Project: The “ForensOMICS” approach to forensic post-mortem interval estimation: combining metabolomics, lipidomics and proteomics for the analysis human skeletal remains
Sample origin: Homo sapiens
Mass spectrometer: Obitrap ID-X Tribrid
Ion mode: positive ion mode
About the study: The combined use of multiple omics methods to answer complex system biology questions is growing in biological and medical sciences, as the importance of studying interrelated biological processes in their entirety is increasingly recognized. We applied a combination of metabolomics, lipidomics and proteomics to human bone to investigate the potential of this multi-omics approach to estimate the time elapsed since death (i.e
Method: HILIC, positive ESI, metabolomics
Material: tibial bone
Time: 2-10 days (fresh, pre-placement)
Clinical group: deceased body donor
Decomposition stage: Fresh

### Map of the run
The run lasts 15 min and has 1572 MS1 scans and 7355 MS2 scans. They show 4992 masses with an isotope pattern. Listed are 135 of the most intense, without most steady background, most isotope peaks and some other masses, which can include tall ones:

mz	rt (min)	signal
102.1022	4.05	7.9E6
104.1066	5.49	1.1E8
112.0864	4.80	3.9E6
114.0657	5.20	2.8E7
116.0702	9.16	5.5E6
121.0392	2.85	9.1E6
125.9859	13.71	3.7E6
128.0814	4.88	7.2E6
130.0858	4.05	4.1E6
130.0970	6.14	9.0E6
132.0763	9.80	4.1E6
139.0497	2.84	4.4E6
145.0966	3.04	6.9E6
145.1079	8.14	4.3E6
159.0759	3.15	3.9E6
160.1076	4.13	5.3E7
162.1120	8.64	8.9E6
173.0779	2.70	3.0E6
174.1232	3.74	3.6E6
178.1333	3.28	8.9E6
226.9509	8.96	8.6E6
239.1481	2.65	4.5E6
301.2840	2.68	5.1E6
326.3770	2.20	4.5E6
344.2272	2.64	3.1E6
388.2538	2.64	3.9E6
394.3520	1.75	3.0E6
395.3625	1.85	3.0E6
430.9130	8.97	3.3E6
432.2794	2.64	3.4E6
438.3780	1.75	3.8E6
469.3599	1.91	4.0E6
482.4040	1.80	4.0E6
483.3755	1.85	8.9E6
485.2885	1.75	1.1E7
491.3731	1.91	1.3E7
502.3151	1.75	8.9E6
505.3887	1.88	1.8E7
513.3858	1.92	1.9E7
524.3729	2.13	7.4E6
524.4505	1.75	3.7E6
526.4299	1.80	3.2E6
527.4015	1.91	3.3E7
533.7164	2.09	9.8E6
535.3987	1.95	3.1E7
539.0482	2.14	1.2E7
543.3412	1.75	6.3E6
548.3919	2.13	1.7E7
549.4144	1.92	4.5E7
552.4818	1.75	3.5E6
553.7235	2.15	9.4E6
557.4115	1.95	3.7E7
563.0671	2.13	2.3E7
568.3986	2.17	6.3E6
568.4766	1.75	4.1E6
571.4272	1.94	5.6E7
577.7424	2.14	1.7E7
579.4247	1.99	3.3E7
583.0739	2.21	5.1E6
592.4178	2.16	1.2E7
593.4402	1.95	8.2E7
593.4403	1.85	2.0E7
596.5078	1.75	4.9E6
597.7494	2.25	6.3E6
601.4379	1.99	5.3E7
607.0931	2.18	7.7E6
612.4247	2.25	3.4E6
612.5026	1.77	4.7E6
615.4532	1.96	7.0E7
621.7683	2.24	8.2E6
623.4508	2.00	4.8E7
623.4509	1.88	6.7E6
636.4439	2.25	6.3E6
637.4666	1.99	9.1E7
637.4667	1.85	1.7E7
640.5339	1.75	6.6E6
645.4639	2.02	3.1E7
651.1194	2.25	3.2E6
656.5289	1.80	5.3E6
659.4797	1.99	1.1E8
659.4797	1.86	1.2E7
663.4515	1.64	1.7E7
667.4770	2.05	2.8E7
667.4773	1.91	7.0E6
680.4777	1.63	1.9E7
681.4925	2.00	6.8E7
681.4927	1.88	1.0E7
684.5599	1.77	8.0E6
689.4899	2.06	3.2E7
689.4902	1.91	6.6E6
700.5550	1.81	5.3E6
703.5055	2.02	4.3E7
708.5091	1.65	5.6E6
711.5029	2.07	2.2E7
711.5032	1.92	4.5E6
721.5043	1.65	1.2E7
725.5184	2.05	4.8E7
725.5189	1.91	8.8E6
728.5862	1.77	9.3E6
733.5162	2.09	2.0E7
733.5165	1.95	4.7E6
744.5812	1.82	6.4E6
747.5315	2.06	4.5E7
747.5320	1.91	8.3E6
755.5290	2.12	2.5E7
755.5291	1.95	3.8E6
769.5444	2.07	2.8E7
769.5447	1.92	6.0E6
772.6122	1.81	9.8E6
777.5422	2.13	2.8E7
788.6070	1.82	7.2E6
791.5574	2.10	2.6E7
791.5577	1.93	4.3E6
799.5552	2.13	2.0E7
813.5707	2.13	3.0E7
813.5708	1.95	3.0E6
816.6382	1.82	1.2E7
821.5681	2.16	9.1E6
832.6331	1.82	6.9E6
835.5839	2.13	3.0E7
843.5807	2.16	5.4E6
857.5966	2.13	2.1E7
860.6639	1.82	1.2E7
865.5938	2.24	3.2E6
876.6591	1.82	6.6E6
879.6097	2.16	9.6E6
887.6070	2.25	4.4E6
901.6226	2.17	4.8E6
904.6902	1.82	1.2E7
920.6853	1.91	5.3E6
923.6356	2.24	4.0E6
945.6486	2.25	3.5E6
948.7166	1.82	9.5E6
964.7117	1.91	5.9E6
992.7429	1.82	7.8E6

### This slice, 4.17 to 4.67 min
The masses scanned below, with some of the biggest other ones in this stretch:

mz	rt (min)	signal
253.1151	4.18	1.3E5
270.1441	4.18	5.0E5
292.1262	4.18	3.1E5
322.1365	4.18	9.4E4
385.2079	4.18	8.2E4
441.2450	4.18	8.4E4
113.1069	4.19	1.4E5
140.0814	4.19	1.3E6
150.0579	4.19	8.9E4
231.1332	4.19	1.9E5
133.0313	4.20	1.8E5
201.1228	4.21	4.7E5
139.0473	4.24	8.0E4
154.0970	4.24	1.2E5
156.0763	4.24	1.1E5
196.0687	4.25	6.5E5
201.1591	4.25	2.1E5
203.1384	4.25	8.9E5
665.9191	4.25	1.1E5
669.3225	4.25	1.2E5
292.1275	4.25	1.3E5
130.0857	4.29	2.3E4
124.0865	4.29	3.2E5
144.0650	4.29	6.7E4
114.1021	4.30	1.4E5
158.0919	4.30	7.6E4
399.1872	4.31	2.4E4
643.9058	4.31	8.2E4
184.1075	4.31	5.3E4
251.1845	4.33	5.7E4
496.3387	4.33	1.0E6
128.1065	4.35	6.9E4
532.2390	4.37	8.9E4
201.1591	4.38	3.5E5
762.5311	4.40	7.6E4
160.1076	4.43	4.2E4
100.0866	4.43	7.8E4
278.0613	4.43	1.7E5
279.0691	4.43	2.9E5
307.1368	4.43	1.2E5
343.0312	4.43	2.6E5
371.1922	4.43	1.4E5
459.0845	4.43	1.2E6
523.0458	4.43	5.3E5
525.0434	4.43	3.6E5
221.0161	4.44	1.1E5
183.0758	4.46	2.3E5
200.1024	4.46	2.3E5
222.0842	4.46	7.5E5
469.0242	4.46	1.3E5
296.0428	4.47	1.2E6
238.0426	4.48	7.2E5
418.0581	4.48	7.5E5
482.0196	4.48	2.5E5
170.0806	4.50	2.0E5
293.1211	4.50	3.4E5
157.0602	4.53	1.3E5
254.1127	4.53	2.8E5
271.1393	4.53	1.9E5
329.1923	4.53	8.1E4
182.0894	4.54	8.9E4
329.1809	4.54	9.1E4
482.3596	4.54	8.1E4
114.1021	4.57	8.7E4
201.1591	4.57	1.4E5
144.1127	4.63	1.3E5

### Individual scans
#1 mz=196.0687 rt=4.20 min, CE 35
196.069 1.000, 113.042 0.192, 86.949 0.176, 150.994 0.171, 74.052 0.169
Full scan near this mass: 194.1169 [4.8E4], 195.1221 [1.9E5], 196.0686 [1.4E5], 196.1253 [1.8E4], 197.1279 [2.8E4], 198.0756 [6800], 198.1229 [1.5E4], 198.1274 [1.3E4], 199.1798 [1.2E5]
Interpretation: Ion formula probably C6H11N3NaO3+. This ion alone may not settle the call.

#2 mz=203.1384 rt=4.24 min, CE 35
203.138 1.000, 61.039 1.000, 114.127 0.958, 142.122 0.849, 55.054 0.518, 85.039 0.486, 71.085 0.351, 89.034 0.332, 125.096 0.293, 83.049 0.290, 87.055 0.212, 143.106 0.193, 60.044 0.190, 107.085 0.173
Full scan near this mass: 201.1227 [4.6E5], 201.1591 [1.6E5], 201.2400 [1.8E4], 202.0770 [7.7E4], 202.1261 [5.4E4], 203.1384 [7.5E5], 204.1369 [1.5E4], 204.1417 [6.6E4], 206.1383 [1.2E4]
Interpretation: Composition C9H19N2O3+; not identified further. Estimated probability 1.00.
Peak formulas, by exact mass:
  55.054 = C4H7+
  60.044 = C2H6NO+
  71.085 = C5H11+
  83.049 = C5H7O+
  85.039 = C3H5N2O+
  87.055 = C3H7N2O+
  89.034 = C2H5N2O2+
  107.085 = C8H11+
  114.127 = C7H16N+
  125.096 = C8H13O+
  142.122 = C8H16NO+
  143.106 = C8H15O2+
  203.138 = C9H19N2O3+ (precursor)

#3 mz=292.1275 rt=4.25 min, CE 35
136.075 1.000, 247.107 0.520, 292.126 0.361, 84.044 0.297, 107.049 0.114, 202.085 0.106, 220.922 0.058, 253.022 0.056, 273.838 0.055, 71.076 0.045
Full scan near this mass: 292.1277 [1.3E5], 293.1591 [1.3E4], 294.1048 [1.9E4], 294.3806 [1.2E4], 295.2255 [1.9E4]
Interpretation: Ion formula probably C14H18N3O4+. Estimated probability 0.76. Class: Carboxylic acids and derivatives.
Peak formulas, by exact mass:
  84.044 = C4H6NO+
  107.049 = C7H7O+
  136.075 = C8H10NO+
  202.085 = C12H12NO2+
  247.107 = C13H15N2O3+
  292.126 = C14H18N3O4+ (precursor)

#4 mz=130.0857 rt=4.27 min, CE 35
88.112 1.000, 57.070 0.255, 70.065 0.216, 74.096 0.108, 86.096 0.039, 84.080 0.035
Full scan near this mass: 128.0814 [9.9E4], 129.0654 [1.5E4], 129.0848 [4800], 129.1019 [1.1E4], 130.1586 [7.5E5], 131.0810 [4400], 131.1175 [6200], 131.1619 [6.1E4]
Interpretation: Likely formula C6H11NO2 ([M+H]+, ion C6H12NO2+). The spectrum may be mixed.

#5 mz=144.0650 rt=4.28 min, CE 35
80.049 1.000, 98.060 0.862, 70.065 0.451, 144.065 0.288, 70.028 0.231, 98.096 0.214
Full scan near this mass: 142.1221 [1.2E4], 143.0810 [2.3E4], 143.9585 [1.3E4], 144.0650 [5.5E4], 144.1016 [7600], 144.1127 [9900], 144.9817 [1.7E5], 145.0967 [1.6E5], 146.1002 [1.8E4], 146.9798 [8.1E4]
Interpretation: Composition C6H10NO3+; not identified further. Estimated probability 1.00. Class: Carboxylic acids and derivatives.
Peak formulas, by exact mass:
  70.028 = C3H4NO+
  70.065 = C4H8N+
  80.049 = C5H6N+
  98.060 = C5H8NO+
  144.065 = C6H10NO3+ (precursor)

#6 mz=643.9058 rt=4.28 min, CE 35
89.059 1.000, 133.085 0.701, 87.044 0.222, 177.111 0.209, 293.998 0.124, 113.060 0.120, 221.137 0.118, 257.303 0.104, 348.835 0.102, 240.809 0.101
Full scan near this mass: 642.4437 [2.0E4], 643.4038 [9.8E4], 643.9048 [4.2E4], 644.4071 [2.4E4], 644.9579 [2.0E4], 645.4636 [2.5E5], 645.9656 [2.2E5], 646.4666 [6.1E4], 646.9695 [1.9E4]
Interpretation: No annotation. The spectrum may be mixed.

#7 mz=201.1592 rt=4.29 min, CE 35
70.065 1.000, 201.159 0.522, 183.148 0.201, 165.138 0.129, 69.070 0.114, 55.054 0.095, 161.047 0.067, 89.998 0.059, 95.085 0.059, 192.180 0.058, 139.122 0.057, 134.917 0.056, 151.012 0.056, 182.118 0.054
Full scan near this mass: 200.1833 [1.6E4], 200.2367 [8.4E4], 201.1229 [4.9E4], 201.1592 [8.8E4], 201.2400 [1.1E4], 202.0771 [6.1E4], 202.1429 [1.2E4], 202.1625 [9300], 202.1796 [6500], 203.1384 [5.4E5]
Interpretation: Composition C10H21N2O2+; not identified further. Estimated probability 0.97.
Peak formulas, by exact mass:
  55.054 = C4H7+
  69.070 = C5H9+
  70.065 = C4H8N+
  95.085 = C7H11+
  139.122 = C8H15N2+
  165.138 = C10H17N2+
  183.148 = C10H19N2O+
  201.159 = C10H21N2O2+ (precursor)

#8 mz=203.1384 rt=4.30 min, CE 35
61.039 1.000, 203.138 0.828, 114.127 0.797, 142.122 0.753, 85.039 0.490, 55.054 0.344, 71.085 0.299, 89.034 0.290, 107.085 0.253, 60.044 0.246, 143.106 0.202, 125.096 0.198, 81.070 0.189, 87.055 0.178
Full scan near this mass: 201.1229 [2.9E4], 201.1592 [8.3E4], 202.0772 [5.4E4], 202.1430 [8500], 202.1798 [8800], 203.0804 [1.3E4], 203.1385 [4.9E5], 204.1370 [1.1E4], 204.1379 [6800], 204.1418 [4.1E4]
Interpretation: Composition C9H19N2O3+; not identified further. Estimated probability 1.00.
Peak formulas, by exact mass:
  55.054 = C4H7+
  60.044 = C2H6NO+
  71.085 = C5H11+
  81.070 = C6H9+
  85.039 = C3H5N2O+
  87.055 = C3H7N2O+
  89.034 = C2H5N2O2+
  107.085 = C8H11+
  114.127 = C7H16N+
  125.096 = C8H13O+
  142.122 = C8H16NO+
  143.106 = C8H15O2+
  203.138 = C9H19N2O3+ (precursor)

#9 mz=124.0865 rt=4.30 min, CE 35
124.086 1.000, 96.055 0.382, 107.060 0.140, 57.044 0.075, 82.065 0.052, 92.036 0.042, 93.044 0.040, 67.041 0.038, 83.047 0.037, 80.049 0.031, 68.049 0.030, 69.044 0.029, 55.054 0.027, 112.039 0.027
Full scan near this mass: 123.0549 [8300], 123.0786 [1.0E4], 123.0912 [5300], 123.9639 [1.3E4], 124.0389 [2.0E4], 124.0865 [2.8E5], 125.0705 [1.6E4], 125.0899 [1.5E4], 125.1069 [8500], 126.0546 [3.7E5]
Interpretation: Composition C6H10N3+; not identified further. Estimated probability 1.00.
Peak formulas, by exact mass:
  55.054 = C4H7+
  57.044 = C2H5N2+
  68.049 = C4H6N+
  69.044 = C3H5N2+
  80.049 = C5H6N+
  82.065 = C5H8N+
  92.036 = C5H4N2+•
  93.044 = C5H5N2+
  96.055 = C4H6N3+
  107.060 = C6H7N2+
  124.086 = C6H10N3+ (precursor)

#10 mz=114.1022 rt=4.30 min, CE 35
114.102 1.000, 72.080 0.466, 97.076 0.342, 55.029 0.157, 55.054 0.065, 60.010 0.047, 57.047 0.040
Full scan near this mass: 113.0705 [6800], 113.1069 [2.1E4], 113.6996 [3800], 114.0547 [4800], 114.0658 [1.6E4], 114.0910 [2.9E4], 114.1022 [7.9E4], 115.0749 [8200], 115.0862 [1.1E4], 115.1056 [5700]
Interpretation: Likely formula C5H11N3 ([M+H]+, ion C5H12N3+). Estimated probability 0.96.
Peak formulas, by exact mass:
  55.029 = C2H3N2+
  55.054 = C4H7+
  72.080 = C4H10N+
  97.076 = C5H9N2+
  114.102 = C5H12N3+ (precursor)
Structure candidates for C5H11N3 [M+H]+, most likely first:
  5% 2-but-3-enylguanidine, C=CCCN=C(N)N
  5% pyrrolidine-1-carboximidamide, N=C(N)N1CCCC1
  3% 4,5,6,7-tetrahydro-1H-1,3-diazepin-2-amine, NC1=NCCCCN1
  87% none of these

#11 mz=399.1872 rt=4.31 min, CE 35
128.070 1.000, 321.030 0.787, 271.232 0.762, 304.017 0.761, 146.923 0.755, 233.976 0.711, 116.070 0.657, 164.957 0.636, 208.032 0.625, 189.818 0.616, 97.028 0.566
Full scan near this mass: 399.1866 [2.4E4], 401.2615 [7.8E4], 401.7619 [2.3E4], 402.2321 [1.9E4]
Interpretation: Ion formula probably C17H27N4O7+. A better scan would help confirm this. Some main peaks are unassigned, so the spectrum may be mixed.

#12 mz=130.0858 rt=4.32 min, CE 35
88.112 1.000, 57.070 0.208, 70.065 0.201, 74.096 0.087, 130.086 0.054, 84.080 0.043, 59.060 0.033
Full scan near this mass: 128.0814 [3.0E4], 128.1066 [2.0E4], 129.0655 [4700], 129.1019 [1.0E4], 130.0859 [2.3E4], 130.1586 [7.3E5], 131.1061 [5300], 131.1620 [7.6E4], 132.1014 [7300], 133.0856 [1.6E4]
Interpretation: Likely formula C6H11NO2 ([M+H]+, ion C6H12NO2+). The spectrum may be mixed.

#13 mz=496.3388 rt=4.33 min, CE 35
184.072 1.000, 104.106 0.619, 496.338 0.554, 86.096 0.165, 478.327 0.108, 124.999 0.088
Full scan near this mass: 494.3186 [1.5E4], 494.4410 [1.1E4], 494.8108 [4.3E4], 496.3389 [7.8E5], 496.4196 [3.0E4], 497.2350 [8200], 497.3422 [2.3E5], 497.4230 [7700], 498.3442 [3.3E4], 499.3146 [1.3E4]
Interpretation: Level 3: LPC 16:0 | C24H50NO7P | [M+H]+.
Peak formulas, by exact mass:
  86.096 = C5H12N+
  104.106 = C5H14NO+
  124.999 = C2H6O4P+
  184.072 = C5H15NO4P+
  478.327 = C24H49NO6P+
  496.338 = C24H51NO7P+ (precursor)

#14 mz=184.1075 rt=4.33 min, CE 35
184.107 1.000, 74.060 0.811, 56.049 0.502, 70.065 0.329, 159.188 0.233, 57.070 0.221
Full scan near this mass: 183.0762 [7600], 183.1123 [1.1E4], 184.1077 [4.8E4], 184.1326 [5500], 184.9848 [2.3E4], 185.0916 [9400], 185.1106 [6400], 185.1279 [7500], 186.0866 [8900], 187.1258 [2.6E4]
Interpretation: Likely formula C8H13N3O2 ([M+H]+, ion C8H14N3O2+). Estimated probability 0.84.
Peak formulas, by exact mass:
  56.049 = C3H6N+
  57.070 = C4H9+
  70.065 = C4H8N+
  74.060 = C3H8NO+
  184.107 = C8H14N3O2+ (precursor)

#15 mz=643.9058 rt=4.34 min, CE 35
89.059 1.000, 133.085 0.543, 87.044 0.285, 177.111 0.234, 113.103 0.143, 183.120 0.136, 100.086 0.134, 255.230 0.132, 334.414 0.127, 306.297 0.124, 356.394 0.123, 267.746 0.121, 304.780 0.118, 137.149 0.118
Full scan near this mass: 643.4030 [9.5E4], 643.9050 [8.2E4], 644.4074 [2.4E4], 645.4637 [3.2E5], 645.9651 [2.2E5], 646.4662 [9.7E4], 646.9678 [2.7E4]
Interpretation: No confident match or formula. The spectrum may be mixed.

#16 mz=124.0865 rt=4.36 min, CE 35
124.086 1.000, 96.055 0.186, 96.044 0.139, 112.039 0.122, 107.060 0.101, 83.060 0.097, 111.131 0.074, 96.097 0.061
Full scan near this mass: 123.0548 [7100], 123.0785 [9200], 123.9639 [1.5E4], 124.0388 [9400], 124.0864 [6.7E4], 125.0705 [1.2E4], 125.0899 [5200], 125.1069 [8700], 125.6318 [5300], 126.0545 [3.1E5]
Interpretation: Composition C6H10N3+; not identified further. A better scan would help confirm this.

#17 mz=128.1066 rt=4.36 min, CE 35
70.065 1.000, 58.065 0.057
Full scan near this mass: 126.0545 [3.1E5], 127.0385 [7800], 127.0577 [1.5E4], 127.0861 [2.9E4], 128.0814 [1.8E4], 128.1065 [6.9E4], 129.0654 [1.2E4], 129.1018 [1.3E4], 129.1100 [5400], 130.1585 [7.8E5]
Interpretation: Likely formula C7H13NO ([M+H]+, ion C7H14NO+). Estimated probability 0.95.
Peak formulas, by exact mass:
  58.065 = C3H8N+
  70.065 = C4H8N+

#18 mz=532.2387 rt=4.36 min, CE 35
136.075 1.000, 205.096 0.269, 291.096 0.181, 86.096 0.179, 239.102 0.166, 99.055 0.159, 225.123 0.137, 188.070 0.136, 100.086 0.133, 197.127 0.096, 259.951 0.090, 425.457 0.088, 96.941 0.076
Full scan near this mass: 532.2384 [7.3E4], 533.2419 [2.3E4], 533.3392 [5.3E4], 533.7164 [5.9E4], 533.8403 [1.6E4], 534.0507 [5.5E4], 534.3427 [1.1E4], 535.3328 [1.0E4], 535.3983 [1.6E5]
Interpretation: Likely formula C25H33N5O8 ([M+H]+, ion C25H34N5O8+). Estimated probability 0.94. Class: Polypeptides.
Peak formulas, by exact mass:
  86.096 = C5H12N+
  99.055 = C4H7N2O+
  100.086 = C4H10N3+
  136.075 = C8H10NO+
  188.070 = C11H10NO2+
  197.127 = C10H17N2O2+
  205.096 = C11H13N2O2+
  225.123 = C11H17N2O3+
  239.102 = C11H15N2O4+
  291.096 = C14H15N2O5+
Structure candidates for C25H33N5O8 [M+H]+, most likely first:
  9% C=C(NC(=O)C(CC(C)C)NC(=O)C1CCC(=O)N1)C(=O)NC(Cc1ccc(O)cc1)C(=O)NCC(=O)O (in silico)
  8% C=C(NC(=O)C(NC(=O)C1CCC(=O)N1)C(C)CC)C(=O)NC(Cc1ccc(O)cc1)C(=O)NCC(=O)O (in silico)
  83% none of these

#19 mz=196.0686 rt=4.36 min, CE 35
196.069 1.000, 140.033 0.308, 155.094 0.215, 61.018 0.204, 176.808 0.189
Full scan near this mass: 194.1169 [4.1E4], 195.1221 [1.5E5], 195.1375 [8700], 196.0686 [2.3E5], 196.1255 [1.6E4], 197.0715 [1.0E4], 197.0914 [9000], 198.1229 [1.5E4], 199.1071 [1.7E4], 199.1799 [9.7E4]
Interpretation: Ion formula probably C6H11N3NaO3+. This ion alone may not settle the call.

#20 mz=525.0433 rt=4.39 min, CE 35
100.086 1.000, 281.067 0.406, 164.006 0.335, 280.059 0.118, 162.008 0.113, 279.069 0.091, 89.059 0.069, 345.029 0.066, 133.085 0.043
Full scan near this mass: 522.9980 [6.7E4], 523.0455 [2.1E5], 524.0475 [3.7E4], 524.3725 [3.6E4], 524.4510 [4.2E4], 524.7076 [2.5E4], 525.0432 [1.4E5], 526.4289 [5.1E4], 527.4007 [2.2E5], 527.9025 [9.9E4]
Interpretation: No confident match or formula.

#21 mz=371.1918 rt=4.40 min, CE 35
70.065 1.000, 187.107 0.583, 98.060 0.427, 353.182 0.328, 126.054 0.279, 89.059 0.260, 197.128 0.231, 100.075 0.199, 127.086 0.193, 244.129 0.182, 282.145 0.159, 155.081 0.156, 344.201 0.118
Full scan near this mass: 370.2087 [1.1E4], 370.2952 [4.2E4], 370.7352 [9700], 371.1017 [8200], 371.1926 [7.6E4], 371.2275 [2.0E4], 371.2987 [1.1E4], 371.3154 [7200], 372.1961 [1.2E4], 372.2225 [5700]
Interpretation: Mass differences fit H2O to 353.182. Tentative formulas, best first: C16H27N4O6+ 0.55. The first would be C16H26N4O6 as [M+H]+. Under C16H27N4O6+: fragment formulas: 244.129 C10H18N3O4+, 197.128 C10H17N2O2+, 187.107 C8H15N2O3+, 155.081 C7H11N2O2+, 127.086 C6H11N2O+, 126.054 C6H8NO2+, 100.075 C5H10NO+, 98.060 C5H8NO+, 89.059 C4H9O2+, 70.065 C4H8N+.

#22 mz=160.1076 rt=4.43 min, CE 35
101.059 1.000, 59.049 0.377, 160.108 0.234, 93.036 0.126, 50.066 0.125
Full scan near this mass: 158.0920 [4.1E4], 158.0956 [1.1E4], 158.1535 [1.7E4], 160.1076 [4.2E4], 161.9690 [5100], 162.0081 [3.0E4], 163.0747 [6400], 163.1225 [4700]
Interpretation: Likely formula C6H13N3O2 ([M+H]+, ion C6H14N3O2+). Estimated probability 0.88.
Peak formulas, by exact mass:
  59.049 = C3H7O+
  101.059 = C5H9O2+
  160.108 = C6H14N3O2+ (precursor)
Structure candidates for C6H13N3O2 [M+H]+, most likely first:
  11% Guanidinobutyric acid methyl ester, COC(=O)CCCNC(=N)N
  9% delta-guanidinovaleric acid, N=C(N)NCCCCC(=O)O
  80% none of these

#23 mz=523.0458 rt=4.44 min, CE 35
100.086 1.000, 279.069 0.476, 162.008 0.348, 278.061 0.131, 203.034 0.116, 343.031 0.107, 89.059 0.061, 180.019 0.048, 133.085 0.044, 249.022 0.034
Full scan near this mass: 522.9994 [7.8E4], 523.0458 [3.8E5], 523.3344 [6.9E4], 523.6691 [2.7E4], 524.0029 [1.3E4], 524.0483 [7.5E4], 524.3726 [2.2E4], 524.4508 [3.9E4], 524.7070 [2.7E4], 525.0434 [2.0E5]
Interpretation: Tentative formulas, best first: C12H21N4O15P2+ 0.39.

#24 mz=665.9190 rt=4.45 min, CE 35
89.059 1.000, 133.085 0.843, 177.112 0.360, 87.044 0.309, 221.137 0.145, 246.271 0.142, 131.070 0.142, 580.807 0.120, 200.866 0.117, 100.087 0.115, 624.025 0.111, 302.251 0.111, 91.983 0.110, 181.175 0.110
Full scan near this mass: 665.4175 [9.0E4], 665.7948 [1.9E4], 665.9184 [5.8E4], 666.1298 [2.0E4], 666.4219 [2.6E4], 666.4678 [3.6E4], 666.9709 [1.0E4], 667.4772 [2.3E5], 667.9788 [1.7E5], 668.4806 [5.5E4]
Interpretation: Not annotated. The spectrum may be mixed.

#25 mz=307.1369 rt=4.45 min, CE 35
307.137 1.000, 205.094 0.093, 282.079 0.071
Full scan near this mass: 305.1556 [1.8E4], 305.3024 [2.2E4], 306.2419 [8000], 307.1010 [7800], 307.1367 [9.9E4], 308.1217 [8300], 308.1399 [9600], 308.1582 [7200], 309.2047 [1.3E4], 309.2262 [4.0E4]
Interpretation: Ion formula probably C12H20N4NaO4+. A better scan would help confirm this. Estimated probability 0.75.
Peak formulas, by exact mass:
  205.094 = C9H14N2NaO2+
  307.137 = C12H20N4NaO4+ (precursor)

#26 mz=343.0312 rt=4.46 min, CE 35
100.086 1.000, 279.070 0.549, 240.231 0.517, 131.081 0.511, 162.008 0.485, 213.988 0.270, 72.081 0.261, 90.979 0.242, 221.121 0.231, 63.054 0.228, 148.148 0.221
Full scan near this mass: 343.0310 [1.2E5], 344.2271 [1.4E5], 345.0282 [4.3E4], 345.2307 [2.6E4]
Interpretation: Mass differences fit C5H7NO3 to 213.988.

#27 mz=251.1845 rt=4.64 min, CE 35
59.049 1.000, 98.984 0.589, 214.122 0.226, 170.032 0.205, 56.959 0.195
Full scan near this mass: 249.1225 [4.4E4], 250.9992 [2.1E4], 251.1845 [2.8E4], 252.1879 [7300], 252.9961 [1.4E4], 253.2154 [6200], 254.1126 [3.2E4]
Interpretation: Ion formula probably C12H27O5+. A better scan would help confirm this. Some main peaks are unassigned, so the spectrum may be mixed.

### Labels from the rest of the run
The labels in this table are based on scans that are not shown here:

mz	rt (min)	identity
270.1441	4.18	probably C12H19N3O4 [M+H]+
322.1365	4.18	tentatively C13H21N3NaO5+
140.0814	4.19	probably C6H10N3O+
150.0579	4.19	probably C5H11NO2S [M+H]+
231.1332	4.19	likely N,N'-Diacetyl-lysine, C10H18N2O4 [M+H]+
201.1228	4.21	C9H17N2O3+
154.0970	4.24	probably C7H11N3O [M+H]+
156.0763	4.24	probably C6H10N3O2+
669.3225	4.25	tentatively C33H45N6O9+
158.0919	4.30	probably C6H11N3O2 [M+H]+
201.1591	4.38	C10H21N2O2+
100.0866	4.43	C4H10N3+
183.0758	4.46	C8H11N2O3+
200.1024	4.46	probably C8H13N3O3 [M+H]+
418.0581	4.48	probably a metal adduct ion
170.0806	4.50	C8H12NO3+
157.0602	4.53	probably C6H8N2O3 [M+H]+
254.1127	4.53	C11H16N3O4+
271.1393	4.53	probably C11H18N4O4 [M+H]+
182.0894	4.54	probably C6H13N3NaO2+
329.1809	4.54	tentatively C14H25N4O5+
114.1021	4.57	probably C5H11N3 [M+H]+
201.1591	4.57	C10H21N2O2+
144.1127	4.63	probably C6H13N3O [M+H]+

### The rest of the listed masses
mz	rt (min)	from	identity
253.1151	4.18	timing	probably [M+Na]+ of the molecule that gives 231.1332 (likely N,N'-Diacetyl-lysine)
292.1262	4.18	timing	probably [M+Na]+ of the molecule that gives 270.1441 (C12H19N3O4)
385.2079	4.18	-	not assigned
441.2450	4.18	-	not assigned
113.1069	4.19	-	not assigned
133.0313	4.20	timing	probably [M+H-NH3]+ of the molecule that gives 150.0579 (C5H11NO2S)
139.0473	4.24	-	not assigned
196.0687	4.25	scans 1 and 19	tentatively C6H11N3NaO3+
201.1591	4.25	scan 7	C10H21N2O2+
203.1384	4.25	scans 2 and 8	C9H19N2O3+
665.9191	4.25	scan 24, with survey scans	probably an isotope peak of 665.4172
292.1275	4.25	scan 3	tentatively C14H18N3O4+
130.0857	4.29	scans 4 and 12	probably C6H11NO2 [M+H]+ (the spectrum may be mixed)
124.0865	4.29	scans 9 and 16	C6H10N3+
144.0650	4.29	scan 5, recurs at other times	C6H10NO3+ (perhaps background, or a peak's tail)
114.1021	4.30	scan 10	probably C5H11N3 [M+H]+
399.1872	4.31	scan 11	tentatively C17H27N4O7+ (the spectrum may be mixed)
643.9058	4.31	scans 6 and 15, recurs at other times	not assigned (perhaps background, or a peak's tail)
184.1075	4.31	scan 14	probably C8H13N3O2 [M+H]+
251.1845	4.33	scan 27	tentatively C12H27O5+ (the spectrum may be mixed)
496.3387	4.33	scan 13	LPC 16:0, C24H50NO7P [M+H]+
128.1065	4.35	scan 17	probably C7H13NO [M+H]+
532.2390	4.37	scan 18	probably C25H33N5O8 [M+H]+
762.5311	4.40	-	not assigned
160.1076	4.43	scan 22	probably C6H13N3O2 [M+H]+
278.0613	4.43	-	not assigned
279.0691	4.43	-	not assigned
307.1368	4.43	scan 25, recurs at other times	tentatively C12H20N4NaO4+ (perhaps background, or a peak's tail)
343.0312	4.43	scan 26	not assigned
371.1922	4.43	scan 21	not assigned
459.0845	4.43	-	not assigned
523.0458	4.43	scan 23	not assigned
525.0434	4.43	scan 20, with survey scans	probably an isotope peak of 523.0458
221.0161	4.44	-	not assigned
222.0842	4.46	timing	probably [M+Na]+ of the molecule that gives 200.1024 (C8H13N3O3)
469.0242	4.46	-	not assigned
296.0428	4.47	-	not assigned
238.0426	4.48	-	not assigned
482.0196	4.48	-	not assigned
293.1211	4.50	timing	probably [M+Na]+ of the molecule that gives 271.1393 (C11H18N4O4)
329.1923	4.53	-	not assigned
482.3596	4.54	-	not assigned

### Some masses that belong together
- At 4.18 min, 2 masses probably come from one molecule, C12H19N3O4: 270.1441 [M+H]+ and 292.1262 [M+Na]+.
- At 4.19 min, 2 masses probably come from one molecule, likely N,N'-Diacetyl-lysine (C10H18N2O4): 231.1332 [M+H]+ and 253.1151 [M+Na]+.
- At 4.19 min, 2 masses probably come from one molecule, C5H11NO2S: 150.0579 [M+H]+ and 133.0313 [M+H-NH3]+.
- At 4.46 min, 2 masses probably come from one molecule, C8H13N3O3: 200.1024 [M+H]+ and 222.0842 [M+Na]+.
- At 4.53 min, 2 masses probably come from one molecule, C11H18N4O4: 271.1393 [M+H]+ and 293.1211 [M+Na]+.